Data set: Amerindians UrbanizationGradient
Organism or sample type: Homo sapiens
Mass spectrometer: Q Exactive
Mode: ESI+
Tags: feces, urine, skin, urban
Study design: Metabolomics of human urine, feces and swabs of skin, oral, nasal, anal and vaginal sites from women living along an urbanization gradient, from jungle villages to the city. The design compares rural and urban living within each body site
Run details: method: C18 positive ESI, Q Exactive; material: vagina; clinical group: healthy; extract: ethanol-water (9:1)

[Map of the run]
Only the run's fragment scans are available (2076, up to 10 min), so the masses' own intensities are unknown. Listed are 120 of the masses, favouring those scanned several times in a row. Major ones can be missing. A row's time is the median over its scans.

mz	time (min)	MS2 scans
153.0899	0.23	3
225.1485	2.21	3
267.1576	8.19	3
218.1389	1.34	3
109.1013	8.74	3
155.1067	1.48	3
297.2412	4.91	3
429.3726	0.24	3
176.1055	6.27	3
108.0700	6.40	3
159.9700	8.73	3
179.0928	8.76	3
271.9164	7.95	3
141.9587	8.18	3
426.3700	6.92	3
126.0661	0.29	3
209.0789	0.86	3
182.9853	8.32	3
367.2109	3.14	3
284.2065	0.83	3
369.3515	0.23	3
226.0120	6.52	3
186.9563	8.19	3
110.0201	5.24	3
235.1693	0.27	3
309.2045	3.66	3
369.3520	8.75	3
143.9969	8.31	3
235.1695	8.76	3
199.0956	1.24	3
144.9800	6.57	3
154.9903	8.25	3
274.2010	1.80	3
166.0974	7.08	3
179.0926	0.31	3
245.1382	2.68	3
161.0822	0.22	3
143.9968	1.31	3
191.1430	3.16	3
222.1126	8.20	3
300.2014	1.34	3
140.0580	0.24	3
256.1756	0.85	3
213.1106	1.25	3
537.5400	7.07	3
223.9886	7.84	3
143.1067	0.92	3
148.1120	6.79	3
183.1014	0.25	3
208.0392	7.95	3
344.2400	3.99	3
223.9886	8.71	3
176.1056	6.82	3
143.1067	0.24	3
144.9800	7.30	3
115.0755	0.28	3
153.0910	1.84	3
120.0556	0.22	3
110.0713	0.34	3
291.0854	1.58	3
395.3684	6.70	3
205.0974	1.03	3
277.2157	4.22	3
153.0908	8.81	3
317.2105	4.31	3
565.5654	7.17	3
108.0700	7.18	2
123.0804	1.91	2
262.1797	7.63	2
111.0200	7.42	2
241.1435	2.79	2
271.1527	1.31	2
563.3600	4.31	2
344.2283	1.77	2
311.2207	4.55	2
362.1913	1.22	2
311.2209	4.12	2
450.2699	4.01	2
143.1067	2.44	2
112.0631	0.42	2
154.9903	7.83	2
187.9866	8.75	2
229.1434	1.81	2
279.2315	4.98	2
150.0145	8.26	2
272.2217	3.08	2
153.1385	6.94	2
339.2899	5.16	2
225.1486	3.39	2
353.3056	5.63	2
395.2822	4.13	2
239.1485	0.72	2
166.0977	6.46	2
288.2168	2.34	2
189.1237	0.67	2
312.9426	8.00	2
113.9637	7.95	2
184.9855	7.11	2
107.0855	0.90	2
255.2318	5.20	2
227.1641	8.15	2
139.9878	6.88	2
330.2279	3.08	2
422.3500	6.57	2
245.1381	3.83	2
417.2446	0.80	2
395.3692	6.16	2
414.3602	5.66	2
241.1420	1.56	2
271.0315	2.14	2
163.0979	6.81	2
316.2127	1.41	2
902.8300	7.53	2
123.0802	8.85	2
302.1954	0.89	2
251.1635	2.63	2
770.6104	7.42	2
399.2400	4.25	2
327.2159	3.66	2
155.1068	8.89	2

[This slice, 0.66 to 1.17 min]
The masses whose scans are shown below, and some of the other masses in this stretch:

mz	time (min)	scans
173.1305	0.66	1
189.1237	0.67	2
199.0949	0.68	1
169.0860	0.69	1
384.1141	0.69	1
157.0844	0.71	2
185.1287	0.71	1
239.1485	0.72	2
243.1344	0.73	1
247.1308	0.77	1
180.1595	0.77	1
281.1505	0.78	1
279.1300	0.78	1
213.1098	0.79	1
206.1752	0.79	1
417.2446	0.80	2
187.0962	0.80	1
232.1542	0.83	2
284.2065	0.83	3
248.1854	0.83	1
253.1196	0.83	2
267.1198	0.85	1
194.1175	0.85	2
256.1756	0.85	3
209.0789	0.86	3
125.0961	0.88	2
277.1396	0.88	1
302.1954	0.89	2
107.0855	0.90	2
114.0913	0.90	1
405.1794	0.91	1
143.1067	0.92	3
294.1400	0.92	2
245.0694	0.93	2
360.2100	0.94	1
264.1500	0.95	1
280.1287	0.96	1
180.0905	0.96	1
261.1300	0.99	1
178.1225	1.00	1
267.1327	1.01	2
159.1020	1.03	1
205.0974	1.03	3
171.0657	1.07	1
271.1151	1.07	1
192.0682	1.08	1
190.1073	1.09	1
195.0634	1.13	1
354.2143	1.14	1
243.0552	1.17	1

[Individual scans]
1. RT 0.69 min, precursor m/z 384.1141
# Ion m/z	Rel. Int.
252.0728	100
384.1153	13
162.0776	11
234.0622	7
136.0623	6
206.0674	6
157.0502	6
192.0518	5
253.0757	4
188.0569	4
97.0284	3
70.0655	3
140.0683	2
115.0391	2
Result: C14H17N5O8, seen as [M+H]+. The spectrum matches S-N6-succinyladenosine, O=C(O)CC(Nc1ncnc2c1ncn2C1OC(CO)C(O)C1O)C(=O)O (MSI level 2). Class: Purine nucleosides.
Peak assignments:
  115.0391 C5H7O3+
  136.0623 C5H6N5+ protonated adenine
  162.0776 C7H8N5+
  188.0569 C8H6N5O+ (loss of C6H12O7)
  192.0518 C7H6N5O2+ (loss of C7H12O6)
  206.0674 C8H8N5O2+ (loss of C6H10O6)
  252.0728 C9H10N5O4+ (loss of C5H8O4)
  384.1153 C14H18N5O8+ precursor

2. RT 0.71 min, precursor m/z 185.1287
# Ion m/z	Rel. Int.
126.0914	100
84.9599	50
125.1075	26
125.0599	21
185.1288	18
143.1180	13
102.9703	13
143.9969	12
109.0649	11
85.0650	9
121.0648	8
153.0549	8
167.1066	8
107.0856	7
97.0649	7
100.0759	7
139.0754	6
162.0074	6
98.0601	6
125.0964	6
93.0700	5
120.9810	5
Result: Ion C9H17N2O2+, likely [M+H]+ of C9H16N2O2; structure open. Estimated probability 0.90.
Peak assignments:
  85.0650 C5H9O+ (loss of C4H8N2O)
  93.0700 C7H9+ (loss of C2H8N2O2)
  97.0649 C6H9O+ (loss of C3H8N2O)
  98.0601 C5H8NO+ (loss of C4H9NO)
  100.0759 C5H10NO+ (loss of C4H7NO)
  107.0856 C8H11+ (loss of CH6N2O2)
  109.0649 C7H9O+ (loss of C2H8N2O)
  121.0648 C8H9O+
  125.0599 C7H9O2+ (loss of C2H8N2)
  126.0914 C7H12NO+ (loss of C2H5NO)
  139.0754 C8H11O2+ (loss of CH6N2)
  143.1180 C7H15N2O+ (loss of C2H2O)
  185.1288 C9H17N2O2+ precursor
Ranked candidates for C9H16N2O2 [M+H]+:
  0.49 N-[3-(2-oxopyrrolidin-1-yl)propyl]acetamide, CC(=O)NCCCN1CCCC1=O
  0.51 something else

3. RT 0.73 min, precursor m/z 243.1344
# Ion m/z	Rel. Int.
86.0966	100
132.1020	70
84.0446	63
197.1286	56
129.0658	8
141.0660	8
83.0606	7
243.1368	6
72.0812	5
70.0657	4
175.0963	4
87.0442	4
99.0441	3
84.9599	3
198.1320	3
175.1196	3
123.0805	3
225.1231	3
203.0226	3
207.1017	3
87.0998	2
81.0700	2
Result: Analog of Pyroglutamylvaline (CC(C)C(NC(=O)C1CCC(=O)N1)C(=O)O); mass difference +14.0157, +CH2. 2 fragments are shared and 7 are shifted. So [M+H]+ of C11H18N2O4. Most simply one more CH2 (methylated form or homolog), position undetermined. The link is tentative.
Peak assignments:
  70.0657 C4H8N+ (loss of C7H11NO4)
  72.0812 C4H10N+ (loss of C7H9NO4)
  84.0446 C4H6NO+ (loss of C7H13NO3)
  86.0966 C5H12N+ (loss of C6H7NO4)
  129.0658 C5H9N2O2+ (loss of C6H10O2)
  132.1020 C6H14NO2+ (loss of C5H5NO2)
  197.1286 C10H17N2O2+ (loss of CH2O2)
  225.1231 C11H17N2O3+ (loss of H2O)
  243.1368 C11H19N2O4+ precursor

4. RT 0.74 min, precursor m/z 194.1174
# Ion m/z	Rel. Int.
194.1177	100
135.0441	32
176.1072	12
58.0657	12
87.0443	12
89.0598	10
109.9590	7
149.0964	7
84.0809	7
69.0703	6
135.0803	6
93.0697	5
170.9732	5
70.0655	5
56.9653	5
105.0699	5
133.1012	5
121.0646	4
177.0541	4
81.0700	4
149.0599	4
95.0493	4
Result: Ion formula C11H16NO2+; adduct and structure open. Estimated probability 0.98.
Peak assignments:
  58.0657 C3H8N+ (loss of C8H8O2)
  69.0703 C5H9+ (loss of C6H7NO2)
  70.0655 C4H8N+ (loss of C7H8O2)
  81.0700 C6H9+ (loss of C5H7NO2)
  84.0809 C5H10N+ (loss of C6H6O2)
  87.0443 C4H7O2+ (loss of C7H9N)
  93.0697 C7H9+ (loss of C4H7NO2)
  95.0493 C6H7O+ (loss of C5H9NO)
  105.0699 C8H9+ (loss of C3H7NO2)
  121.0646 C8H9O+ (loss of C3H7NO)
  135.0441 C8H7O2+ (loss of C3H9N)
  135.0803 C9H11O+ (loss of C2H5NO)
  149.0599 C9H9O2+ (loss of C2H7N)
  149.0964 C10H13O+ (loss of CH3NO)
  176.1072 C11H14NO+ (loss of H2O)
  194.1177 C11H16NO2+ precursor

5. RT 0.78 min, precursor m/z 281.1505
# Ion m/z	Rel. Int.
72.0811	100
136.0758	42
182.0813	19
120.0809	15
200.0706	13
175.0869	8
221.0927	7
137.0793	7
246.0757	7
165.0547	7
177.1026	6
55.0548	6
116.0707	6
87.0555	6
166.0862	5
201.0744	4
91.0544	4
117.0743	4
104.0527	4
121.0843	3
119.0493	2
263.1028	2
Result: Tentative: Val-Tyr (C14H20N2O4, [M+H]+), CC(C)C(N)C(=O)NC(Cc1ccc(O)cc1)C(=O)O, or a close isomer. Belongs to Organic acids and derivatives > Carboxylic acids and derivatives.
Peak assignments:
  55.0548 C4H7+
  72.0811 C4H10N+
  119.0493 C8H7O+ (loss of C6H14N2O3)
  136.0758 C8H10NO+ (loss of C6H11NO3)
  165.0547 C9H9O3+ (loss of C5H12N2O)
  182.0813 C9H12NO3+ (loss of C5H9NO)

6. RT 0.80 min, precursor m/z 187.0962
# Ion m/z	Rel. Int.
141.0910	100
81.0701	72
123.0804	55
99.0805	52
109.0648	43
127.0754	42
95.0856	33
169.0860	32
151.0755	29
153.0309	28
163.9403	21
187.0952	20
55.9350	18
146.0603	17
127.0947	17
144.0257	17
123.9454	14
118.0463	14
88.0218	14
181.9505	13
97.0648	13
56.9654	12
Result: Ion formula C9H15O4+; adduct and structure open. Estimated probability 1.00.
Peak assignments:
  81.0701 C6H9+ (loss of C3H6O4)
  95.0856 C7H11+ (loss of C2H4O4)
  97.0648 C6H9O+ (loss of C3H6O3)
  99.0805 C6H11O+ (loss of C3H4O3)
  109.0648 C7H9O+ (loss of C2H6O3)
  127.0754 C7H11O2+ (loss of C2H4O2)
  141.0910 C8H13O2+ (loss of CH2O2)
  151.0755 C9H11O2+ (loss of 2 H2O)
  169.0860 C9H13O3+ (loss of H2O)
  187.0952 C9H15O4+ precursor

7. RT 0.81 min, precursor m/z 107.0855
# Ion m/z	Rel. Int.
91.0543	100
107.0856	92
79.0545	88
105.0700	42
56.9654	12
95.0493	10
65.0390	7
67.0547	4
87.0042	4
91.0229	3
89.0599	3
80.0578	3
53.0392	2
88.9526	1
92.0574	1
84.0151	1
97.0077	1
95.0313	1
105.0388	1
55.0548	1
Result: Ion formula C8H11+; adduct and structure open. Estimated probability 1.00.
Peak assignments:
  65.0390 C5H5+ (loss of C3H6)
  67.0547 C5H7+ (loss of C3H4)
  79.0545 C6H7+ (loss of C2H4)
  91.0543 C7H7+ (loss of CH4)
  107.0856 C8H11+ precursor
Ranked candidates for C8H12O [M+H-H2O]+:
  0.07 2,5-dimethylcyclohexa-2,4-dien-1-ol, CC1=CC=C(C)C(O)C1
  0.06 1,5-dimethylcyclohexa-2,4-dien-1-ol, CC1=CC=CC(C)(O)C1
  0.05 1,4-dimethylcyclohexa-2,4-dien-1-ol, CC1=CCC(C)(O)C=C1
  0.82 something else

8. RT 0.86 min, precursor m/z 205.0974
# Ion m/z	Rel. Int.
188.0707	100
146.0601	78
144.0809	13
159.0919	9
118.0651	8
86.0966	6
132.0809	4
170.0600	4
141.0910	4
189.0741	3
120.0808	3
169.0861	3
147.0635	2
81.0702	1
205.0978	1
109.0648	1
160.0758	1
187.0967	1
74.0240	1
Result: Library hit: Tryptophan; C11H12N2O2; [M+H]+; NC(Cc1c[nH]c2ccccc12)C(=O)O. The spectrum does not separate it from O=C(O)CNCc1c[nH]c2ccccc12. Compound class: Indoles and derivatives.
Peak assignments:
  74.0240 C2H4NO2+ (loss of C9H9N)
  118.0651 C8H8N+ (loss of C3H5NO2)
  132.0809 C9H10N+ (loss of C2H3NO2)
  144.0809 C10H10N+ (loss of CH3NO2)
  146.0601 C9H8NO+ (loss of C2H5NO)
  159.0919 C10H11N2+ (loss of CH2O2)
  160.0758 C10H10NO+ (loss of CH3NO)
  170.0600 C11H8NO+ (loss of H2O + NH3)
  188.0707 C11H10NO2+ (loss of NH3)
  205.0978 C11H13N2O2+ precursor

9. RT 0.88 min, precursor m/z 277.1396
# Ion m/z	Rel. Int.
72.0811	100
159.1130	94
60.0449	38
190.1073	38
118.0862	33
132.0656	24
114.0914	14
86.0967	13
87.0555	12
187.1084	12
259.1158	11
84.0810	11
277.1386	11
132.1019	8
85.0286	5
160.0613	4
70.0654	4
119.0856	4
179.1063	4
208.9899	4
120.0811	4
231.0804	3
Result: Ion C11H21N2O6+, likely [M+H]+ of C11H20N2O6; structure open. Estimated probability 0.97. Class: Carboxylic acids and derivatives.
Peak assignments:
  60.0449 C2H6NO+
  72.0811 C4H10N+
  84.0810 C5H10N+ (loss of C6H11NO6)
  85.0286 C4H5O2+ (loss of C7H16N2O4)
  86.0967 C5H12N+ (loss of C6H9NO6)
  87.0555 C3H7N2O+ (loss of C8H14O5)
  114.0914 C6H12NO+ (loss of C5H9NO5)
  118.0862 C5H12NO2+ (loss of C6H9NO4)
  132.0656 C5H10NO3+ (loss of C6H11NO3)
  132.1019 C6H14NO2+ (loss of C5H7NO4)
  159.1130 C7H15N2O2+ (loss of C4H6O4)
  160.0613 C6H10NO4+ (loss of C5H11NO2)
  187.1084 C8H15N2O3+ (loss of C3H6O3)
  190.1073 C8H16NO4+ (loss of C3H5NO2)
  277.1386 C11H21N2O6+ precursor

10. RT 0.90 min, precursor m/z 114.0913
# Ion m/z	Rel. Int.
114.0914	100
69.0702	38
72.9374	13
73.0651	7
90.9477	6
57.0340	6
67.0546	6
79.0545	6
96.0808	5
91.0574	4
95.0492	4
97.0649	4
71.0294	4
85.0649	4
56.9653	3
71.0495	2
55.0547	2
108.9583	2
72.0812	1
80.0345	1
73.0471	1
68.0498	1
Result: Ion formula C6H12NO+; adduct and structure open. Estimated probability 1.00.
Peak assignments:
  55.0547 C4H7+ (loss of C2H5NO)
  57.0340 C3H5O+ (loss of C3H7N)
  67.0546 C5H7+ (loss of CH5NO)
  69.0702 C5H9+ (loss of CH3NO)
  71.0495 C4H7O+ (loss of C2H5N)
  73.0651 C4H9O+ (loss of C2H3N)
  79.0545 C6H7+ (loss of H2O + NH3)
  85.0649 C5H9O+ (loss of CH3N)
  96.0808 C6H10N+ (loss of H2O)
  97.0649 C6H9O+ (loss of NH3)
  114.0914 C6H12NO+ precursor

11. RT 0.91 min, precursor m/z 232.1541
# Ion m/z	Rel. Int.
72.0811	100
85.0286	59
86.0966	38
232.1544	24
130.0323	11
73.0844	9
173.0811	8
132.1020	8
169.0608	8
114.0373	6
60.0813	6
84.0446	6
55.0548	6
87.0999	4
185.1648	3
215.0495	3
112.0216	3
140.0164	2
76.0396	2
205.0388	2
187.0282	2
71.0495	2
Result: Lipid: CAR 4:0 (C11H21NO4, [M+H]+). Branching and the place of the chain on the backbone are not determined.
Peak assignments:
  55.0548 C4H7+ (loss of C7H15NO4)
  60.0813 C3H10N+ (loss of C8H12O4)
  72.0811 C4H10N+ (loss of C7H12O4)
  84.0446 C4H6NO+ (loss of C7H16O3)
  85.0286 C4H5O2+ (loss of C7H17NO2)
  86.0966 C5H12N+ (loss of C6H10O4)
  132.1020 C6H14NO2+ (loss of C5H8O2)
  173.0811 C8H13O4+ (loss of C3H9N)
  232.1544 C11H22NO4+ precursor

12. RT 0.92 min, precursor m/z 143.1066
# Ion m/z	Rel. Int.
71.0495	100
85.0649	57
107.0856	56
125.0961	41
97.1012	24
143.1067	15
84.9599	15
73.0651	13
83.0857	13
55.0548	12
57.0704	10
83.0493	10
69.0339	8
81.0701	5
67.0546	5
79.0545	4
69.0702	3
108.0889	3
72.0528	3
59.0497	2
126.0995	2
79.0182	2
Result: Ion C8H15O2+, likely [M+H]+ of C8H14O2; structure open. Estimated probability 0.89.
Peak assignments:
  55.0548 C4H7+ (loss of C4H8O2)
  57.0704 C4H9+ (loss of C4H6O2)
  67.0546 C5H7+ (loss of C3H8O2)
  69.0339 C4H5O+ (loss of C4H10O)
  71.0495 C4H7O+ (loss of C4H8O)
  73.0651 C4H9O+ (loss of C4H6O)
  81.0701 C6H9+ (loss of C2H6O2)
  83.0493 C5H7O+ (loss of C3H8O)
  83.0857 C6H11+ (loss of C2H4O2)
  85.0649 C5H9O+ (loss of C3H6O)
  97.1012 C7H13+ (loss of CH2O2)
  107.0856 C8H11+ (loss of 2 H2O)
  143.1067 C8H15O2+ precursor

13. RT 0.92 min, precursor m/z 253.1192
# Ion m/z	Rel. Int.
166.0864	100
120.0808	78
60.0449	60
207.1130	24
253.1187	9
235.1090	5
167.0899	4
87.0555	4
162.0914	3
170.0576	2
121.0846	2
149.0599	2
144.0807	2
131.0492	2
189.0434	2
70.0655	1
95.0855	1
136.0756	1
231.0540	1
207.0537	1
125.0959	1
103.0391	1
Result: Level 2: Ser-phe | C12H16N2O4 | [M+H]+ | NC(CO)C(=O)NC(Cc1ccccc1)C(=O)O. Class: Organic acids and derivatives / Carboxylic acids and derivatives.
Peak assignments:
  60.0449 C2H6NO+ (loss of C10H11NO3)
  70.0655 C4H8N+ (loss of C8H9NO4)
  87.0555 C3H7N2O+ (loss of C9H10O3)
  95.0855 C7H11+ (loss of C5H6N2O4)
  120.0808 C8H10N+ phenylalanine immonium
  131.0492 C9H7O+ (loss of C3H10N2O3)
  136.0756 C8H10NO+ (loss of C4H7NO3)
  144.0807 C10H10N+ (loss of C2H7NO4)
  149.0599 C9H9O2+ (loss of C3H8N2O2)
  162.0914 C10H12NO+ (loss of C2H5NO3)
  166.0864 C9H12NO2+ (loss of C3H5NO2)
  207.1130 C11H15N2O2+ (loss of CH2O2)
  235.1090 C12H15N2O3+ (loss of H2O)
  253.1187 C12H17N2O4+ precursor

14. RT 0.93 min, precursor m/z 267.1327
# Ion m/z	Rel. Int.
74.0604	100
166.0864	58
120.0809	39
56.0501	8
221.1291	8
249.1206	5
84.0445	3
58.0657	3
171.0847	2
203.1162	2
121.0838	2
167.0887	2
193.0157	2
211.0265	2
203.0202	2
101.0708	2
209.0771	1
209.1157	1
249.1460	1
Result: [M+H]+ of H-Thr-Phe-OH (C13H18N2O4); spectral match. O=C(NC(Cc1ccccc1)C(=O)O)C(N)C(C)O. (Organic acids and derivatives > Carboxylic acids and derivatives).
Peak assignments:
  56.0501 C3H6N+
  58.0657 C3H8N+
  74.0604 C3H8NO+ (loss of C10H11NO3)
  84.0445 C4H6NO+ (loss of C9H13NO3)
  101.0708 C4H9N2O+ (loss of C9H10O3)
  120.0809 C8H10N+ phenylalanine immonium
  166.0864 C9H12NO2+ (loss of C4H7NO2)
  221.1291 C12H17N2O2+ (loss of CH2O2)

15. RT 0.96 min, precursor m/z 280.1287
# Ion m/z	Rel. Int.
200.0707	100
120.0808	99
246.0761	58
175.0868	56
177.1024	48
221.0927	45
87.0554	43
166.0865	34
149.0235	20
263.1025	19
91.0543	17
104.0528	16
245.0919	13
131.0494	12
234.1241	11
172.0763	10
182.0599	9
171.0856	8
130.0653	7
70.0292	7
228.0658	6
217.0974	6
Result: [M+H]+, C13H17N3O4, NC(=O)CC(N)C(=O)NC(Cc1ccccc1)C(=O)O, asparaginyl-phenylalanine [level 2]. (Organic acids and derivatives / Carboxylic acids and derivatives).
Peak assignments:
  70.0292 C3H4NO+
  87.0554 C3H7N2O+ (loss of C10H11NO3)
  91.0543 C7H7+ benzyl/tropylium
  120.0808 C8H10N+ phenylalanine immonium
  130.0653 C9H8N+ (loss of C4H10N2O4)
  131.0494 C9H7O+ (loss of C4H11N3O3)
  149.0235 C8H5O3+ (loss of C5H13N3O)
  166.0865 C9H12NO2+ (loss of C4H6N2O2)
  172.0763 C11H10NO+ (loss of C2H8N2O3)
  175.0868 C10H11N2O+ (loss of C3H7NO3)
  177.1024 C10H13N2O+ (loss of C3H5NO3)
  182.0599 C12H8NO+
  200.0707 C12H10NO2+
  217.0974 C12H13N2O2+ (loss of CH5NO2)
  221.0927 C11H13N2O3+ (loss of C2H5NO)
  234.1241 C12H16N3O2+ (loss of CH2O2)
  245.0919 C13H13N2O3+ (loss of H2O + NH3)
  263.1025 C13H15N2O4+ (loss of NH3)

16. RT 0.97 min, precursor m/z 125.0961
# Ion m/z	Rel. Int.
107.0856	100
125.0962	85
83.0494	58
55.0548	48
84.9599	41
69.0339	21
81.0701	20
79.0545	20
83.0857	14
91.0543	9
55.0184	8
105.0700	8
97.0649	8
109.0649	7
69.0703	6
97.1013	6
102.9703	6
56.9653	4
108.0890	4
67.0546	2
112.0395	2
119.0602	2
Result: Appears at about the same time as scan 12, and the two masses fit one molecule, C8H14O2, as [M+H]+ there and [M+H-H2O]+ here. That would make the ion C8H13O+.
Peak assignments:
  55.0184 C3H3O+ (loss of C5H10)
  55.0548 C4H7+ (loss of C4H6O)
  69.0339 C4H5O+ (loss of C4H8)
  69.0703 C5H9+ (loss of C3H4O)
  79.0545 C6H7+ (loss of C2H6O)
  81.0701 C6H9+ (loss of C2H4O)
  83.0494 C5H7O+ (loss of C3H6)
  83.0857 C6H11+ (loss of C2H2O)
  91.0543 C7H7+
  97.0649 C6H9O+ (loss of C2H4)
  97.1013 C7H13+ (loss of CO)
  107.0856 C8H11+ (loss of H2O)
  109.0649 C7H9O+ (loss of CH4)

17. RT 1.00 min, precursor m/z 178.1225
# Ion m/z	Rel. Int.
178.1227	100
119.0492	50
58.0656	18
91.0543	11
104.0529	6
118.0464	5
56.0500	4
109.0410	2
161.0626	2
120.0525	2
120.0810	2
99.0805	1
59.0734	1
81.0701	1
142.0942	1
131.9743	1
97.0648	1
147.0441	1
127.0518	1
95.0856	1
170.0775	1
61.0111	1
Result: Ion formula C11H16NO+; adduct and structure open. Estimated probability 1.00.
Peak assignments:
  56.0500 C3H6N+ (loss of C8H10O)
  58.0656 C3H8N+ (loss of C8H8O)
  91.0543 C7H7+ (loss of C4H9NO)
  119.0492 C8H7O+ (loss of C3H9N)
  178.1227 C11H16NO+ precursor
Ranked candidates for C11H16NO [M]+:
  0.30 (3-formylphenyl)methyl-trimethylazanium, C[N+](C)(C)Cc1cccc(C=O)c1
  0.27 (2-formylphenyl)methyl-trimethylazanium, C[N+](C)(C)Cc1ccccc1C=O
  0.16 trimethyl(phenacyl)azanium, C[N+](C)(C)CC(=O)c1ccccc1
  0.04 (4-formylphenyl)methyl-trimethylazanium, C[N+](C)(C)Cc1ccc(C=O)cc1
  0.23 something else

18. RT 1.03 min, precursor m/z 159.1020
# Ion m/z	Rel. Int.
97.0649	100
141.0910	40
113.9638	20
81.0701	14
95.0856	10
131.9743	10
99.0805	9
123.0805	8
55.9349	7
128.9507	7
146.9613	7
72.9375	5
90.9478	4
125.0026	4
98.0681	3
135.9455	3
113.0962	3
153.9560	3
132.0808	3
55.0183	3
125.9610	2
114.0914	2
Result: Ion C8H15O3+, likely [M+H]+ of C8H14O3; structure open. Estimated probability 0.97.
Peak assignments:
  81.0701 C6H9+ (loss of C2H6O3)
  95.0856 C7H11+ (loss of CH2O2 + H2O)
  97.0649 C6H9O+ (loss of C2H6O2)
  99.0805 C6H11O+ (loss of C2H4O2)
  141.0910 C8H13O2+ (loss of H2O)

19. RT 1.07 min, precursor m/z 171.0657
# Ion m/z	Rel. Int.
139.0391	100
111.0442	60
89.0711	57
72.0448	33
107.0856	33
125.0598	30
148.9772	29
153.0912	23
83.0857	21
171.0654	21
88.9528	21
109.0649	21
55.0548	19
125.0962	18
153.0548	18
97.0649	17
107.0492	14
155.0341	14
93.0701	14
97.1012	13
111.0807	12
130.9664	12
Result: Ion C8H11O4+, likely [M+H]+ of C8H10O4; structure open. Estimated probability 0.99.
Peak assignments:
  55.0548 C4H7+ (loss of C4H4O4)
  83.0857 C6H11+ (loss of C2O4)
  93.0701 C7H9+ (loss of CH2O4)
  97.0649 C6H9O+ (loss of C2H2O3)
  107.0492 C7H7O+ (loss of CH2O2 + H2O)
  109.0649 C7H9O+ (loss of CH2O3)
  111.0442 C6H7O2+ (loss of C2H4O2)
  125.0598 C7H9O2+ (loss of CH2O2)
  139.0391 C7H7O3+ (loss of CH4O)
  153.0548 C8H9O3+ (loss of H2O)
  155.0341 C7H7O4+ (loss of CH4)
  171.0654 C8H11O4+ precursor

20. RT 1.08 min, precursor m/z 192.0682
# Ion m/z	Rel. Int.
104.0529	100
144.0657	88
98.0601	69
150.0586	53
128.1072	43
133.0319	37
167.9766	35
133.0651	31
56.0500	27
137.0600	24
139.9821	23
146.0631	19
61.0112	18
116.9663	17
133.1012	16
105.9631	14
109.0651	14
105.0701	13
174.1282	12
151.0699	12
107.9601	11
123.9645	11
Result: Formula C7H13NO3S, ion [M+H]+. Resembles N-acetyl-dl-methionine (CSCCC(N=C(C)O)C(=O)O) but not peak for peak; possibly an isomer. The isomer CCCC(=O)NC(CS)C(=O)O fits about as well. (Carboxylic acids and derivatives).
Peak assignments:
  56.0500 C3H6N+ (loss of C4H8O3S)
  61.0112 C2H5S+ (loss of C5H9NO3)
  98.0601 C5H8NO+ (loss of C2H6O2S)
  104.0529 C4H10NS+ (loss of C3H4O3)
  133.0319 C5H9O2S+ (loss of C2H5NO)
  144.0657 C6H10NO3+ (loss of CH4S)
  146.0631 C6H12NOS+ (loss of CH2O2)
  150.0586 C5H12NO2S+ (loss of C2H2O)

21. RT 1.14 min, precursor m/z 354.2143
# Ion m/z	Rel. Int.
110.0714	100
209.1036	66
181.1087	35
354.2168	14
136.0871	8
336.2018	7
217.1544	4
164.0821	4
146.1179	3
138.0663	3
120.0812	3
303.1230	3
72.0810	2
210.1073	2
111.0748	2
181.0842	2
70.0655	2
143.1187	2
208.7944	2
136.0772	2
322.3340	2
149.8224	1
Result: Ion C16H28N5O4+, likely [M+H]+ of C16H27N5O4; structure open. Estimated probability 0.93. Class: Polypeptides.
Peak assignments:
  110.0714 C5H8N3+
  136.0871 C7H10N3+
  181.1087 C8H13N4O+ (loss of C8H15NO3)
  209.1036 C9H13N4O2+ (loss of C7H15NO2)
  336.2018 C16H26N5O3+ (loss of H2O)
  354.2168 C16H28N5O4+ precursor

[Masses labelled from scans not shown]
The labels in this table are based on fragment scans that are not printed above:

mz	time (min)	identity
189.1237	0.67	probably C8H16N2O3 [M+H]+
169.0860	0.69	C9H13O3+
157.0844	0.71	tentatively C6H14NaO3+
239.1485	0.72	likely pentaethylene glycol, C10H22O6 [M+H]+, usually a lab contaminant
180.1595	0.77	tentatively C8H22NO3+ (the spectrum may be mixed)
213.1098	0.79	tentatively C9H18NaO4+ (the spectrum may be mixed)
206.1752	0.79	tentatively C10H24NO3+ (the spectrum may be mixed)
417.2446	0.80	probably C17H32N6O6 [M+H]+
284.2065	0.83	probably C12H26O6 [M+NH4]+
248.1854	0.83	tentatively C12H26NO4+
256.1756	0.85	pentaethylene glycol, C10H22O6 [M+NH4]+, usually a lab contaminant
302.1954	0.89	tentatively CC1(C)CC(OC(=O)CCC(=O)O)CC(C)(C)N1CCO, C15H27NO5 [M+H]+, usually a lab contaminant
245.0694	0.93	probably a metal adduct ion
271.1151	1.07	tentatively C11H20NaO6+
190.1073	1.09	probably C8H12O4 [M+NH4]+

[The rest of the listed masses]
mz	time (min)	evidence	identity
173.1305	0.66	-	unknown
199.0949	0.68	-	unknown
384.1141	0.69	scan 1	putatively S-N6-succinyladenosine, C14H17N5O8 [M+H]+
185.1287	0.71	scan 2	probably C9H16N2O2 [M+H]+
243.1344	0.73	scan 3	probably C11H18N2O4 [M+H]+
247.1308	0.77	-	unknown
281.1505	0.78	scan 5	tentatively Val-Tyr or an isomer, C14H20N2O4 [M+H]+
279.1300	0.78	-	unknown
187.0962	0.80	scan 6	C9H15O4+
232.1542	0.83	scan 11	CAR 4:0, C11H21NO4 [M+H]+
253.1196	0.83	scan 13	putatively Ser-phe, C12H16N2O4 [M+H]+
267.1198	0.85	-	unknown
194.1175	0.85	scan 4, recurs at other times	C11H16NO2+ (perhaps background, or a peak's tail)
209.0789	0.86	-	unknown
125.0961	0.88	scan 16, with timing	probably [M+H-H2O]+ of the molecule that gives 143.1067 (C8H14O2)
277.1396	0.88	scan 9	probably C11H20N2O6 [M+H]+
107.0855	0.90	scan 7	C8H11+
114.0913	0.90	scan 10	C6H12NO+
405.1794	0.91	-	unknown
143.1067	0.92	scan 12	probably C8H14O2 [M+H]+
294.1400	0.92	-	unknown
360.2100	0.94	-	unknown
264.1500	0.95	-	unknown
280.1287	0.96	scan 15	putatively asparaginyl-phenylalanine, C13H17N3O4 [M+H]+
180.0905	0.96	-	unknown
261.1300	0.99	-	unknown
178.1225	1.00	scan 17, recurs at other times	C11H16NO+ (perhaps background, or a peak's tail)
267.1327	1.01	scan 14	putatively H-Thr-Phe-OH, C13H18N2O4 [M+H]+
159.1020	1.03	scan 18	probably C8H14O3 [M+H]+
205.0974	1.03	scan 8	putatively Tryptophan or an isomer, C11H12N2O2 [M+H]+
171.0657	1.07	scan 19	probably C8H10O4 [M+H]+
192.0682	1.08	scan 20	tentatively N-acetyl-dl-methionine or an isomer, C7H13NO3S [M+H]+
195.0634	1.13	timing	probably [M+Na]+ of the molecule that gives 190.1073 (C8H12O4)
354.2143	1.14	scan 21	probably C16H27N5O4 [M+H]+
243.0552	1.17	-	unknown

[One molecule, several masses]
- At 0.92 min, 2 masses probably come from one molecule, C8H14O2: 143.1067 [M+H]+ and 125.0961 [M+H-H2O]+.
- At 1.09 min, 2 masses probably come from one molecule, C8H12O4: 190.1073 [M+NH4]+ and 195.0634 [M+Na]+.